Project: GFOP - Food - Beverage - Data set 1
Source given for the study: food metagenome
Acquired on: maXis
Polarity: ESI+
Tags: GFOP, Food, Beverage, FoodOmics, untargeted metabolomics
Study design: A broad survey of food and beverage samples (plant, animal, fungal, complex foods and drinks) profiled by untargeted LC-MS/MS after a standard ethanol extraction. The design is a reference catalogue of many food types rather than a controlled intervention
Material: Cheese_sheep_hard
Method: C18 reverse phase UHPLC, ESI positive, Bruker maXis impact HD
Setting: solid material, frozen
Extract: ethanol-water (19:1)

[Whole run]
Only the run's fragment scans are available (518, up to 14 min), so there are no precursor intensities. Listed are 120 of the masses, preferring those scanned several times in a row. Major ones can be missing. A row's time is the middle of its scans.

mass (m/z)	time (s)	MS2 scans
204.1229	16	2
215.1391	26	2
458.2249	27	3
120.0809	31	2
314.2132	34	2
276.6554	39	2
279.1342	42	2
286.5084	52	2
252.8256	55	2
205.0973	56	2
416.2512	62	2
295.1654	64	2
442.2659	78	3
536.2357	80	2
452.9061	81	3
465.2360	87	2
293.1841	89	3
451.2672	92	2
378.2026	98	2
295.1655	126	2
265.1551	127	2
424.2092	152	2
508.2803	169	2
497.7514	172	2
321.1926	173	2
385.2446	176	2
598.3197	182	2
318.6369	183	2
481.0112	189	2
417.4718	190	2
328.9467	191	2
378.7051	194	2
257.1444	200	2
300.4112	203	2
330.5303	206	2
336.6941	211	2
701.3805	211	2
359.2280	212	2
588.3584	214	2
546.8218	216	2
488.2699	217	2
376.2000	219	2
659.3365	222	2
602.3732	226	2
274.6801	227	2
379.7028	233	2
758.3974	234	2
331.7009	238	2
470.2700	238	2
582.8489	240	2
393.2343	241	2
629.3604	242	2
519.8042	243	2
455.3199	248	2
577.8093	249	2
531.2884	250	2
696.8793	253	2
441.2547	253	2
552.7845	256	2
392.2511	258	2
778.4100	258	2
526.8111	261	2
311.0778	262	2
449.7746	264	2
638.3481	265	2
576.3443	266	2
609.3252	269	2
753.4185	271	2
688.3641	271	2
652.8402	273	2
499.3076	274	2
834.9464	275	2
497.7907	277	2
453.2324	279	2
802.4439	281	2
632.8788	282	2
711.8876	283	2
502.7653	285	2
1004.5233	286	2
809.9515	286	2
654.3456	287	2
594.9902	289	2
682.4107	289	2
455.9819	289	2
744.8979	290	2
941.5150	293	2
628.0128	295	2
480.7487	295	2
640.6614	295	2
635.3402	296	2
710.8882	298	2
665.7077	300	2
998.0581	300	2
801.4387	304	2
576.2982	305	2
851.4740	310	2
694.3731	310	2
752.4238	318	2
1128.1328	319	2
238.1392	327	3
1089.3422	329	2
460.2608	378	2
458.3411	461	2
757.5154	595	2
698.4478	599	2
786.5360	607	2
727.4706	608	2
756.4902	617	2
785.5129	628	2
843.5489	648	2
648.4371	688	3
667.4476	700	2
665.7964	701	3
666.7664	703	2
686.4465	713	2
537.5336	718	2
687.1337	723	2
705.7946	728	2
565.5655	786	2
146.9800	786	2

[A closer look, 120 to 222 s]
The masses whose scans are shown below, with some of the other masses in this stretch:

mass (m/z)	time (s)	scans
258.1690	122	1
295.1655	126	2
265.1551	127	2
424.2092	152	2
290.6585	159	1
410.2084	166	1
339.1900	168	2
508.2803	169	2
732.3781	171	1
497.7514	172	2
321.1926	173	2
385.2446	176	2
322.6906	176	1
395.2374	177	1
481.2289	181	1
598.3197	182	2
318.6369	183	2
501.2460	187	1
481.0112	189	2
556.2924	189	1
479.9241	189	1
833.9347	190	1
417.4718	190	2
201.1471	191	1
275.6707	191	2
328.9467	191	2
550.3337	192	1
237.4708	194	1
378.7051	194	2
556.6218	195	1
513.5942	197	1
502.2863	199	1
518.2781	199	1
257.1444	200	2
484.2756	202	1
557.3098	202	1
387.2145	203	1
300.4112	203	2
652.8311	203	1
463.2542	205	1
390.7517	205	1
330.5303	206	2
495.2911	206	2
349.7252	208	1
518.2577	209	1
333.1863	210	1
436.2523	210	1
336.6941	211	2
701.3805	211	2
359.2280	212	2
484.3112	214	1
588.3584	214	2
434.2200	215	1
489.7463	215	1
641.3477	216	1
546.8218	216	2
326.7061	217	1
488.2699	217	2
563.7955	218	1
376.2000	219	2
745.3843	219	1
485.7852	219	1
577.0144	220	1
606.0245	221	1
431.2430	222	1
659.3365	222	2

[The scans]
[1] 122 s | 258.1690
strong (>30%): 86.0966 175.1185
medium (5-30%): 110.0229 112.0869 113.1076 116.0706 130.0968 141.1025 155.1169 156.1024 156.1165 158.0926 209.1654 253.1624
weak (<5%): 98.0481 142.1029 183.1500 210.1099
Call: Best ion formula, uncertain: C13H24NO4+. This spectrum alone may not be enough to confirm it. Much of the strong signal is not assigned to this ion.

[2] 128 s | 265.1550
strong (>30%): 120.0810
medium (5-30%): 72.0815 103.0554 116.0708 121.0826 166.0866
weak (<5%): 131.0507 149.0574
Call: Ion C14H21N2O3+, likely [M+H]+ of C14H20N2O3; structure open.
Ranked candidates for C14H20N2O3 [M+H]+: Valylphenylalanine, CC(C)C(N)C(=O)NC(Cc1ccccc1)C(=O)O: 0.10 | not listed: 0.90
Peak assignments: 72.0815 C4H10N+ | 116.0708 C5H10NO2+ | 120.0810 C8H10N+ | 166.0866 C9H12NO2+ loss of C5H9NO

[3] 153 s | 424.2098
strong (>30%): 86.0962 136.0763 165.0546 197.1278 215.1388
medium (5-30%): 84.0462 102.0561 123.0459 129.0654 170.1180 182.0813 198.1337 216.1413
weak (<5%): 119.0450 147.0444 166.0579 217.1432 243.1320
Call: Tentatively Glu-Leu-Tyr, CC(C)CC(NC(=O)C(N)CCC(=O)O)C(=O)NC(Cc1ccc(O)cc1)C(=O)O or a related isomer (C20H29N3O7, [M+H]+). Class: Polypeptides.
Ranked candidates for C20H29N3O7 [M+H]+: Glu-Leu-Tyr, CC(C)CC(NC(=O)C(N)CCC(=O)O)C(=O)NC(Cc1ccc(O)cc1)C(=O)O: 0.08 | Glu-Ile-Tyr, CCC(C)C(NC(=O)C(N)CCC(=O)O)C(=O)NC(Cc1ccc(O)cc1)C(=O)O: 0.05 | not listed: 0.87
Peak assignments: 86.0962 C5H12N+ | 119.0450 C3H7N2O3+ | 129.0654 C5H9N2O2+ | 136.0763 C8H10NO+ | 165.0546 C9H9O3+ | 170.1180 C9H16NO2+ | 182.0813 C9H12NO3+ | 197.1278 C10H17N2O2+ | 215.1388 C10H19N2O3+

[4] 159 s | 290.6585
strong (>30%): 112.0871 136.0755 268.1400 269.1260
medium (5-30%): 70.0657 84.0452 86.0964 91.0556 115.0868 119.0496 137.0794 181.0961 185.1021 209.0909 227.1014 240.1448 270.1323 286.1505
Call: Fragments with one fitting formula: 86.0964 C5H12N+, 84.0452 C4H6NO+, 70.0657 C4H8N+. Possible markers: 84.0452 (glutamate or glutamine fragment), 70.0657 (proline immonium).

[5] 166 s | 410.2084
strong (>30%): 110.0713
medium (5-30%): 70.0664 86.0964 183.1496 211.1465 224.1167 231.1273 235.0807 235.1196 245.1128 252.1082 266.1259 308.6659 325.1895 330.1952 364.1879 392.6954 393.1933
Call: Fragments with one fitting formula: 86.0964 C5H12N+.

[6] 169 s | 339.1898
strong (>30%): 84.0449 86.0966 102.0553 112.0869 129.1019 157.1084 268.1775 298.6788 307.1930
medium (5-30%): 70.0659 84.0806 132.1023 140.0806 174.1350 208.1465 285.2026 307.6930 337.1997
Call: Fragments with one fitting formula: 132.1023 C6H14NO2+, 102.0553 C4H8NO2+, 86.0966 C5H12N+, 84.0806 C5H10N+, 84.0449 C4H6NO+, 70.0659 C4H8N+. Possible markers: 86.0966 (leucine or isoleucine immonium), 84.0806 (lysine or pipecolate immonium), 84.0449 (glutamate or glutamine fragment).

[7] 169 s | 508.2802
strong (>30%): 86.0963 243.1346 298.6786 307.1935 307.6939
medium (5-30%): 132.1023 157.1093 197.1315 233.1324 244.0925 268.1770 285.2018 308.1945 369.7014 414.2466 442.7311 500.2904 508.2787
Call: Fragments with one fitting formula: 132.1023 C6H14NO2+, 86.0963 C5H12N+. Possible markers: 86.0963 (leucine or isoleucine immonium).

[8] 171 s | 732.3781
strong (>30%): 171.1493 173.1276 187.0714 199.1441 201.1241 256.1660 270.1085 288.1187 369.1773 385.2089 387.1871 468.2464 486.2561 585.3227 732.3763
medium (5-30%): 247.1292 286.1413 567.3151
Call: Ion C31H54N7O13+, likely [M+H]+ of C31H53N7O13; structure open.
Ranked candidates for C31H53N7O13 [M+H]+: CC(C)C(N)C(=O)NC(C(=O)NCC(=O)NC(CCC(=O)O)C(=O)NC(C(=O)NC(C(=O)NC(CCC(=O)O)C(=O)O)C(C)C)C(C)O)C(C)C (in silico): 0.17 | not listed: 0.83
Peak assignments: 171.1493 C9H19N2O+ | 173.1276 C8H17N2O2+ | 199.1441 C10H19N2O2+ | 201.1241 C9H17N2O3+ | 256.1660 C12H22N3O3+ | 385.2089 C17H29N4O6+ | 732.3763 precursor

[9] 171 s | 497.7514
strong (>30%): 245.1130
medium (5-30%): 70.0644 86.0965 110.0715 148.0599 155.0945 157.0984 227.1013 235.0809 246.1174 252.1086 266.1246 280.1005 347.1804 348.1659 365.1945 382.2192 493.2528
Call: Fragments with one fitting formula: 86.0965 C5H12N+, 70.0644 C4H8N+.

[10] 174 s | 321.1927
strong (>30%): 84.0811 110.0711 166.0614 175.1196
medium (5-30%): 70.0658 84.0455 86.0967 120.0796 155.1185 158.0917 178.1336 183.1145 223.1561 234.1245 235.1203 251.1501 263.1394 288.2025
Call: Best ion formula, uncertain: C16H25N4O3+. A better scan would help confirm this.
Ranked candidates for C16H24N4O3 [M+H]+: CN=C(N)NCCCCNC(=O)C=Cc1ccc(O)c(OC)c1 (in silico): 0.13 | not listed: 0.87
Peak assignments: 70.0658 C4H8N+ | 84.0811 C5H10N+ | 86.0967 C5H12N+ | 110.0711 C5H8N3+ | 120.0796 C8H10N+ | 155.1185 C8H15N2O+ | 158.0917 C6H12N3O2+ | 166.0614 C7H8N3O2+ | 175.1196 C6H15N4O2+ | 178.1336 C10H16N3+ | 223.1561 C11H19N4O+ loss of C5H6O2 | 235.1203 C13H17NO3+• | 251.1501 C12H19N4O2+ loss of C4H6O | 263.1394 C14H19N2O3+ loss of C2H6N2

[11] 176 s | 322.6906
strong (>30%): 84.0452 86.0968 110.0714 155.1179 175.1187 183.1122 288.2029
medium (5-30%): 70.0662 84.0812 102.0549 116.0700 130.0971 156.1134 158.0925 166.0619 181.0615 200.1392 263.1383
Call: Fragments with one fitting formula: 116.0700 C5H10NO2+, 102.0549 C4H8NO2+, 86.0968 C5H12N+, 84.0812 C5H10N+, 84.0452 C4H6NO+. Possible markers: 86.0968 (leucine or isoleucine immonium), 84.0812 (lysine or pipecolate immonium), 84.0452 (glutamate or glutamine fragment).

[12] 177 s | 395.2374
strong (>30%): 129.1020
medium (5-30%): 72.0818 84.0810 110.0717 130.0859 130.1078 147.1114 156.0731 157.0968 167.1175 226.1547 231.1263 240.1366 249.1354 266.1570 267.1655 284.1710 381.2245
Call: Fragments with one fitting formula: 84.0810 C5H10N+. Possible markers: 84.0810 (lysine or pipecolate immonium).

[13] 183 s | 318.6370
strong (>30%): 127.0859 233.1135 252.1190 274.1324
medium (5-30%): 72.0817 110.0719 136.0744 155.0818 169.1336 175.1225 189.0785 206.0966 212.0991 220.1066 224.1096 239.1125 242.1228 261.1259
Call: Fragments with one fitting formula: 72.0817 C4H10N+.

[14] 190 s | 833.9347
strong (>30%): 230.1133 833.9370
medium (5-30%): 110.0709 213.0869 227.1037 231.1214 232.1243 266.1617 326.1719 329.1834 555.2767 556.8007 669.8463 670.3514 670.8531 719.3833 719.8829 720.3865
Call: Fragments with one fitting formula: 110.0709 C5H8N3+.

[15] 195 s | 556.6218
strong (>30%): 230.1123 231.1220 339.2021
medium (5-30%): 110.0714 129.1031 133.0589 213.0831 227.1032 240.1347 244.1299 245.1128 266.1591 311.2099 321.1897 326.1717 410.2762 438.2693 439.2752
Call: Fragments with one fitting formula: 129.1031 C6H13N2O+.

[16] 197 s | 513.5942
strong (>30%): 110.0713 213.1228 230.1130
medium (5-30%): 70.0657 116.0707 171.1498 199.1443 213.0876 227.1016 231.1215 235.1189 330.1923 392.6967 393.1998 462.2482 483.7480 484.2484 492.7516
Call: Fragments with one fitting formula: 171.1498 C9H19N2O+, 116.0707 C5H10NO2+, 70.0657 C4H8N+. Possible markers: 70.0657 (proline immonium).

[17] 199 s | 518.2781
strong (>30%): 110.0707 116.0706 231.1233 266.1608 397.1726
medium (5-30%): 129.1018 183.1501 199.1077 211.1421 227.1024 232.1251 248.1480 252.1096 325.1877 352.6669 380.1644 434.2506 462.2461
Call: Fragments with one fitting formula: 116.0706 C5H10NO2+, 110.0707 C5H8N3+. Possible markers: 110.0707 (histidine immonium).

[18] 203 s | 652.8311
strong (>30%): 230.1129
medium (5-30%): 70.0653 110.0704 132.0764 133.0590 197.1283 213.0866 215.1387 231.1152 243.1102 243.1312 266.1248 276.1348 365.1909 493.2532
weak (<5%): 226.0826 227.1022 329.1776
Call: Fragments with one fitting formula: 110.0704 C5H8N3+, 70.0653 C4H8N+.

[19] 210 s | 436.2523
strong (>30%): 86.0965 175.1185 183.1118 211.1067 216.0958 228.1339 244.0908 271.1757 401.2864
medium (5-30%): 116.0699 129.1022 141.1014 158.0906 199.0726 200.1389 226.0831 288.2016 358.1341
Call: Fragments with one fitting formula: 116.0699 C5H10NO2+, 86.0965 C5H12N+. Possible markers: 86.0965 (leucine or isoleucine immonium).

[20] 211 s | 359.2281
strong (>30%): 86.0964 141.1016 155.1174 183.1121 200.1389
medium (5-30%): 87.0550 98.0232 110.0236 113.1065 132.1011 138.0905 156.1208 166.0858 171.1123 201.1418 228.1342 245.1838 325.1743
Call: Ion C16H31N4O5+, likely [M+H]+ of C16H30N4O5; structure open. Class: Polypeptides.
Peak assignments: 86.0964 C5H12N+ | 87.0550 C3H7N2O+ | 98.0232 C4H4NO2+ | 110.0236 C5H4NO2+ | 113.1065 C6H13N2+ | 132.1011 C6H14NO2+ | 138.0905 C8H12NO+ | 141.1016 C7H13N2O+ | 155.1174 C8H15N2O+ | 166.0858 C9H12NO2+ | 171.1123 C8H15N2O2+ | 183.1121 C9H15N2O2+ | 200.1389 C9H18N3O2+ | 228.1342 C10H18N3O3+

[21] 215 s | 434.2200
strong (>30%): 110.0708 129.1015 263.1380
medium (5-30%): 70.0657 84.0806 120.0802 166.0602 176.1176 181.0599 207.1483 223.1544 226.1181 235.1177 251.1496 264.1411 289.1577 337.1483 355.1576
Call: Fragments with one fitting formula: 120.0802 C8H10N+, 110.0708 C5H8N3+, 84.0806 C5H10N+, 70.0657 C4H8N+. Possible markers: 110.0708 (histidine immonium), 84.0806 (lysine or pipecolate immonium), 70.0657 (proline immonium).

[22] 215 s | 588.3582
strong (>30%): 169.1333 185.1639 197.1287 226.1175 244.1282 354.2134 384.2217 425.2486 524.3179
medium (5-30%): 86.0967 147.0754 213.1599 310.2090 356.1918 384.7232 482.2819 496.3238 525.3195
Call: Fragments with one fitting formula: 147.0754 C5H11N2O3+, 86.0967 C5H12N+.

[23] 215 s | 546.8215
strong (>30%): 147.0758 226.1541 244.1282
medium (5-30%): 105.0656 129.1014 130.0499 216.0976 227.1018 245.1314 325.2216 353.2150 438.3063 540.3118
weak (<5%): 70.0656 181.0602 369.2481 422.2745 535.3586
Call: Fragments with one fitting formula: 147.0758 C5H11N2O3+, 130.0499 C5H8NO3+, 105.0656 C3H9N2O2+.

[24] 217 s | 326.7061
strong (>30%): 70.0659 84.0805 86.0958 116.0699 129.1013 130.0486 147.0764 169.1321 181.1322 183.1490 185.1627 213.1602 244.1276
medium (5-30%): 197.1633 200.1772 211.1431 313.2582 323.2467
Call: Fragments with one fitting formula: 116.0699 C5H10NO2+, 86.0958 C5H12N+, 84.0805 C5H10N+, 70.0659 C4H8N+. Possible markers: 86.0958 (leucine or isoleucine immonium), 84.0805 (lysine or pipecolate immonium), 70.0659 (proline immonium).

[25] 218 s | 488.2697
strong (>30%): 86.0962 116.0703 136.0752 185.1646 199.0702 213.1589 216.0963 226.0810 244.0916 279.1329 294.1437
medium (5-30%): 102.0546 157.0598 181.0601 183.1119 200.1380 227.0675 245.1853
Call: Ion C21H38N5O8+, likely [M+H]+ of C21H37N5O8; structure open. A better scan would help confirm this.
Ranked candidates for C21H37N5O8 [M+H]+: CC(C)CC(NC(=O)C(CC(C)C)NC(=O)C(CC(N)=O)NC(=O)C(N)CCC(=O)O)C(=O)O (in silico): 0.06 | CCC(C)C(NC(=O)C(CC(N)=O)NC(=O)C(N)CCC(=O)O)C(=O)NC(CC(C)C)C(=O)O (in silico): 0.04 | not listed: 0.90
Peak assignments: 86.0962 C5H12N+ | 102.0546 C4H8NO2+ | 116.0703 C5H10NO2+ | 136.0752 C8H10NO+ | 157.0598 C6H9N2O3+ | 181.0601 C8H9N2O3+ | 183.1119 C9H15N2O2+ | 185.1646 C10H21N2O+ | 199.0702 C8H11N2O4+ | 200.1380 C9H18N3O2+ | 213.1589 C11H21N2O2+ | 216.0963 C8H14N3O4+ | 226.0810 C9H12N3O4+ | 227.0675 C9H11N2O5+ | 244.0916 C9H14N3O5+ | 245.1853 C12H25N2O3+ | 279.1329 C14H19N2O4+ | 294.1437 C14H20N3O4+

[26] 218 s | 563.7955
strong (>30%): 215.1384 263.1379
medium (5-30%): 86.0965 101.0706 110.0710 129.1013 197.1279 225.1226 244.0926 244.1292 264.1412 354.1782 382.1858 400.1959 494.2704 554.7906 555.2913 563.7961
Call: Fragments with one fitting formula: 101.0706 C4H9N2O+, 86.0965 C5H12N+.

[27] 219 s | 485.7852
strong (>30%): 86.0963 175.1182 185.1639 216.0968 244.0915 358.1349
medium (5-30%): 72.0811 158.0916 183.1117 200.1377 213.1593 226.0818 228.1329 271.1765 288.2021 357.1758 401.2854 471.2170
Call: Fragments with one fitting formula: 158.0916 C6H12N3O2+, 86.0963 C5H12N+, 72.0811 C4H10N+. Possible markers: 86.0963 (leucine or isoleucine immonium).

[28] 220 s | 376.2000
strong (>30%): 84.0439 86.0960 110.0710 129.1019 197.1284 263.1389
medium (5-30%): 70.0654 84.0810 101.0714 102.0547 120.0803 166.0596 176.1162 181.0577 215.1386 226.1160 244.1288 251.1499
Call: Fragments with one fitting formula: 120.0803 C8H10N+, 102.0547 C4H8NO2+, 101.0714 C4H9N2O+, 86.0960 C5H12N+, 84.0810 C5H10N+, 84.0439 C4H6NO+, 70.0654 C4H8N+. Possible markers: 120.0803 (phenylalanine immonium), 86.0960 (leucine or isoleucine immonium), 84.0810 (lysine or pipecolate immonium).

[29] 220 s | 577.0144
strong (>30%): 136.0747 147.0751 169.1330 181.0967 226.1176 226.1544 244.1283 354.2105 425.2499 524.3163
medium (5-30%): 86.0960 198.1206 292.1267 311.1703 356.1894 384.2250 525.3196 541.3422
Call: Fragments with one fitting formula: 86.0960 C5H12N+. Possible markers: 86.0960 (leucine or isoleucine immonium).

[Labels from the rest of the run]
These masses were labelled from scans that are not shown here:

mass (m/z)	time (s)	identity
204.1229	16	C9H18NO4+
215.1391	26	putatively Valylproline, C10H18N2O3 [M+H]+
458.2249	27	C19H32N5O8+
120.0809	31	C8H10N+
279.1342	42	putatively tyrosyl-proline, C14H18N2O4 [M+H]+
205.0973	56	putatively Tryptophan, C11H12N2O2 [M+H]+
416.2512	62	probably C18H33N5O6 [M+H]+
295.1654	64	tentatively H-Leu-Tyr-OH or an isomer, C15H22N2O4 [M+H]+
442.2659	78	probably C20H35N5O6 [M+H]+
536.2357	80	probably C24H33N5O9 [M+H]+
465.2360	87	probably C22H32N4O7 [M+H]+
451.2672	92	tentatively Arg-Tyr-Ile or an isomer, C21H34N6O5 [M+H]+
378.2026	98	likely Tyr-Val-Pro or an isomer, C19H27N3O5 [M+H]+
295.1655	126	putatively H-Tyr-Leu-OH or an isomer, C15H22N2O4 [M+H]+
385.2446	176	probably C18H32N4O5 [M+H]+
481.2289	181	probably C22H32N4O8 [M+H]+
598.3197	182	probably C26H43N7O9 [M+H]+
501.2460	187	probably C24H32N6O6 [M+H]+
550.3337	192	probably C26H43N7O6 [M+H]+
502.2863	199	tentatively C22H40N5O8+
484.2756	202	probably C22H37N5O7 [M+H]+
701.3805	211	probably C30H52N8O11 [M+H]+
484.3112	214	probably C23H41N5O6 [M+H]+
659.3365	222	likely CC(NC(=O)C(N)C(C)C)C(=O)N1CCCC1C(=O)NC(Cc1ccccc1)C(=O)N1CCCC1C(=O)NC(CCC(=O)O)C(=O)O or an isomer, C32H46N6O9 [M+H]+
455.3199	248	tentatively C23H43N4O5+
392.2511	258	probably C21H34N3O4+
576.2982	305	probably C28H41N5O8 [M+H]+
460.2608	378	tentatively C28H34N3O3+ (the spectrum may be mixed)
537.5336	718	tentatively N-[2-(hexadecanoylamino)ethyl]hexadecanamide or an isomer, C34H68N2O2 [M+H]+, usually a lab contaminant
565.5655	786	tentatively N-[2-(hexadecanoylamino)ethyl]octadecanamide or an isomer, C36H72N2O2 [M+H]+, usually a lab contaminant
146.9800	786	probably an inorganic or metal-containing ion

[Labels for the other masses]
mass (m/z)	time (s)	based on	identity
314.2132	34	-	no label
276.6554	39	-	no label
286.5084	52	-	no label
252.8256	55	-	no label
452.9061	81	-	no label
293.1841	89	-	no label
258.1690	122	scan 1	tentatively C13H24NO4+ (the spectrum may be mixed)
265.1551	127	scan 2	probably C14H20N2O3 [M+H]+
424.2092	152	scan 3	tentatively Glu-Leu-Tyr or an isomer, C20H29N3O7 [M+H]+
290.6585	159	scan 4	no label
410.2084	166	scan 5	no label
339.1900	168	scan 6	no label
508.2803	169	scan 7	no label
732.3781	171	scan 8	probably C31H53N7O13 [M+H]+
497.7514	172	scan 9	no label
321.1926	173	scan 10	tentatively C16H25N4O3+
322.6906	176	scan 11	no label
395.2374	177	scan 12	no label
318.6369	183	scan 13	no label
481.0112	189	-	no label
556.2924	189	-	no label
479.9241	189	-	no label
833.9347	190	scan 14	no label
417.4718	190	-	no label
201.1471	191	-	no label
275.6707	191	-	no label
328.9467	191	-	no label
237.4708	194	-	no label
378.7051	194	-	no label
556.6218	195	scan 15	no label
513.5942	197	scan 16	no label
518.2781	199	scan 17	no label
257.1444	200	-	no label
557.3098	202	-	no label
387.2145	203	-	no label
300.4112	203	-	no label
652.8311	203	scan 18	no label
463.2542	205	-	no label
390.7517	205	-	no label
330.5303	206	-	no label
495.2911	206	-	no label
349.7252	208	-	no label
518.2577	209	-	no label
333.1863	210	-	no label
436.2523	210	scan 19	no label
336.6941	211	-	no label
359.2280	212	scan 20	probably C16H30N4O5 [M+H]+
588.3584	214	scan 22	no label
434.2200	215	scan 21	no label
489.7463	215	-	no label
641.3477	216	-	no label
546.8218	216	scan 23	no label
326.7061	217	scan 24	no label
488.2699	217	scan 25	probably C21H37N5O8 [M+H]+
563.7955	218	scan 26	no label
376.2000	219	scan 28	no label
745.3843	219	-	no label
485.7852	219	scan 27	no label
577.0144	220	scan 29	no label
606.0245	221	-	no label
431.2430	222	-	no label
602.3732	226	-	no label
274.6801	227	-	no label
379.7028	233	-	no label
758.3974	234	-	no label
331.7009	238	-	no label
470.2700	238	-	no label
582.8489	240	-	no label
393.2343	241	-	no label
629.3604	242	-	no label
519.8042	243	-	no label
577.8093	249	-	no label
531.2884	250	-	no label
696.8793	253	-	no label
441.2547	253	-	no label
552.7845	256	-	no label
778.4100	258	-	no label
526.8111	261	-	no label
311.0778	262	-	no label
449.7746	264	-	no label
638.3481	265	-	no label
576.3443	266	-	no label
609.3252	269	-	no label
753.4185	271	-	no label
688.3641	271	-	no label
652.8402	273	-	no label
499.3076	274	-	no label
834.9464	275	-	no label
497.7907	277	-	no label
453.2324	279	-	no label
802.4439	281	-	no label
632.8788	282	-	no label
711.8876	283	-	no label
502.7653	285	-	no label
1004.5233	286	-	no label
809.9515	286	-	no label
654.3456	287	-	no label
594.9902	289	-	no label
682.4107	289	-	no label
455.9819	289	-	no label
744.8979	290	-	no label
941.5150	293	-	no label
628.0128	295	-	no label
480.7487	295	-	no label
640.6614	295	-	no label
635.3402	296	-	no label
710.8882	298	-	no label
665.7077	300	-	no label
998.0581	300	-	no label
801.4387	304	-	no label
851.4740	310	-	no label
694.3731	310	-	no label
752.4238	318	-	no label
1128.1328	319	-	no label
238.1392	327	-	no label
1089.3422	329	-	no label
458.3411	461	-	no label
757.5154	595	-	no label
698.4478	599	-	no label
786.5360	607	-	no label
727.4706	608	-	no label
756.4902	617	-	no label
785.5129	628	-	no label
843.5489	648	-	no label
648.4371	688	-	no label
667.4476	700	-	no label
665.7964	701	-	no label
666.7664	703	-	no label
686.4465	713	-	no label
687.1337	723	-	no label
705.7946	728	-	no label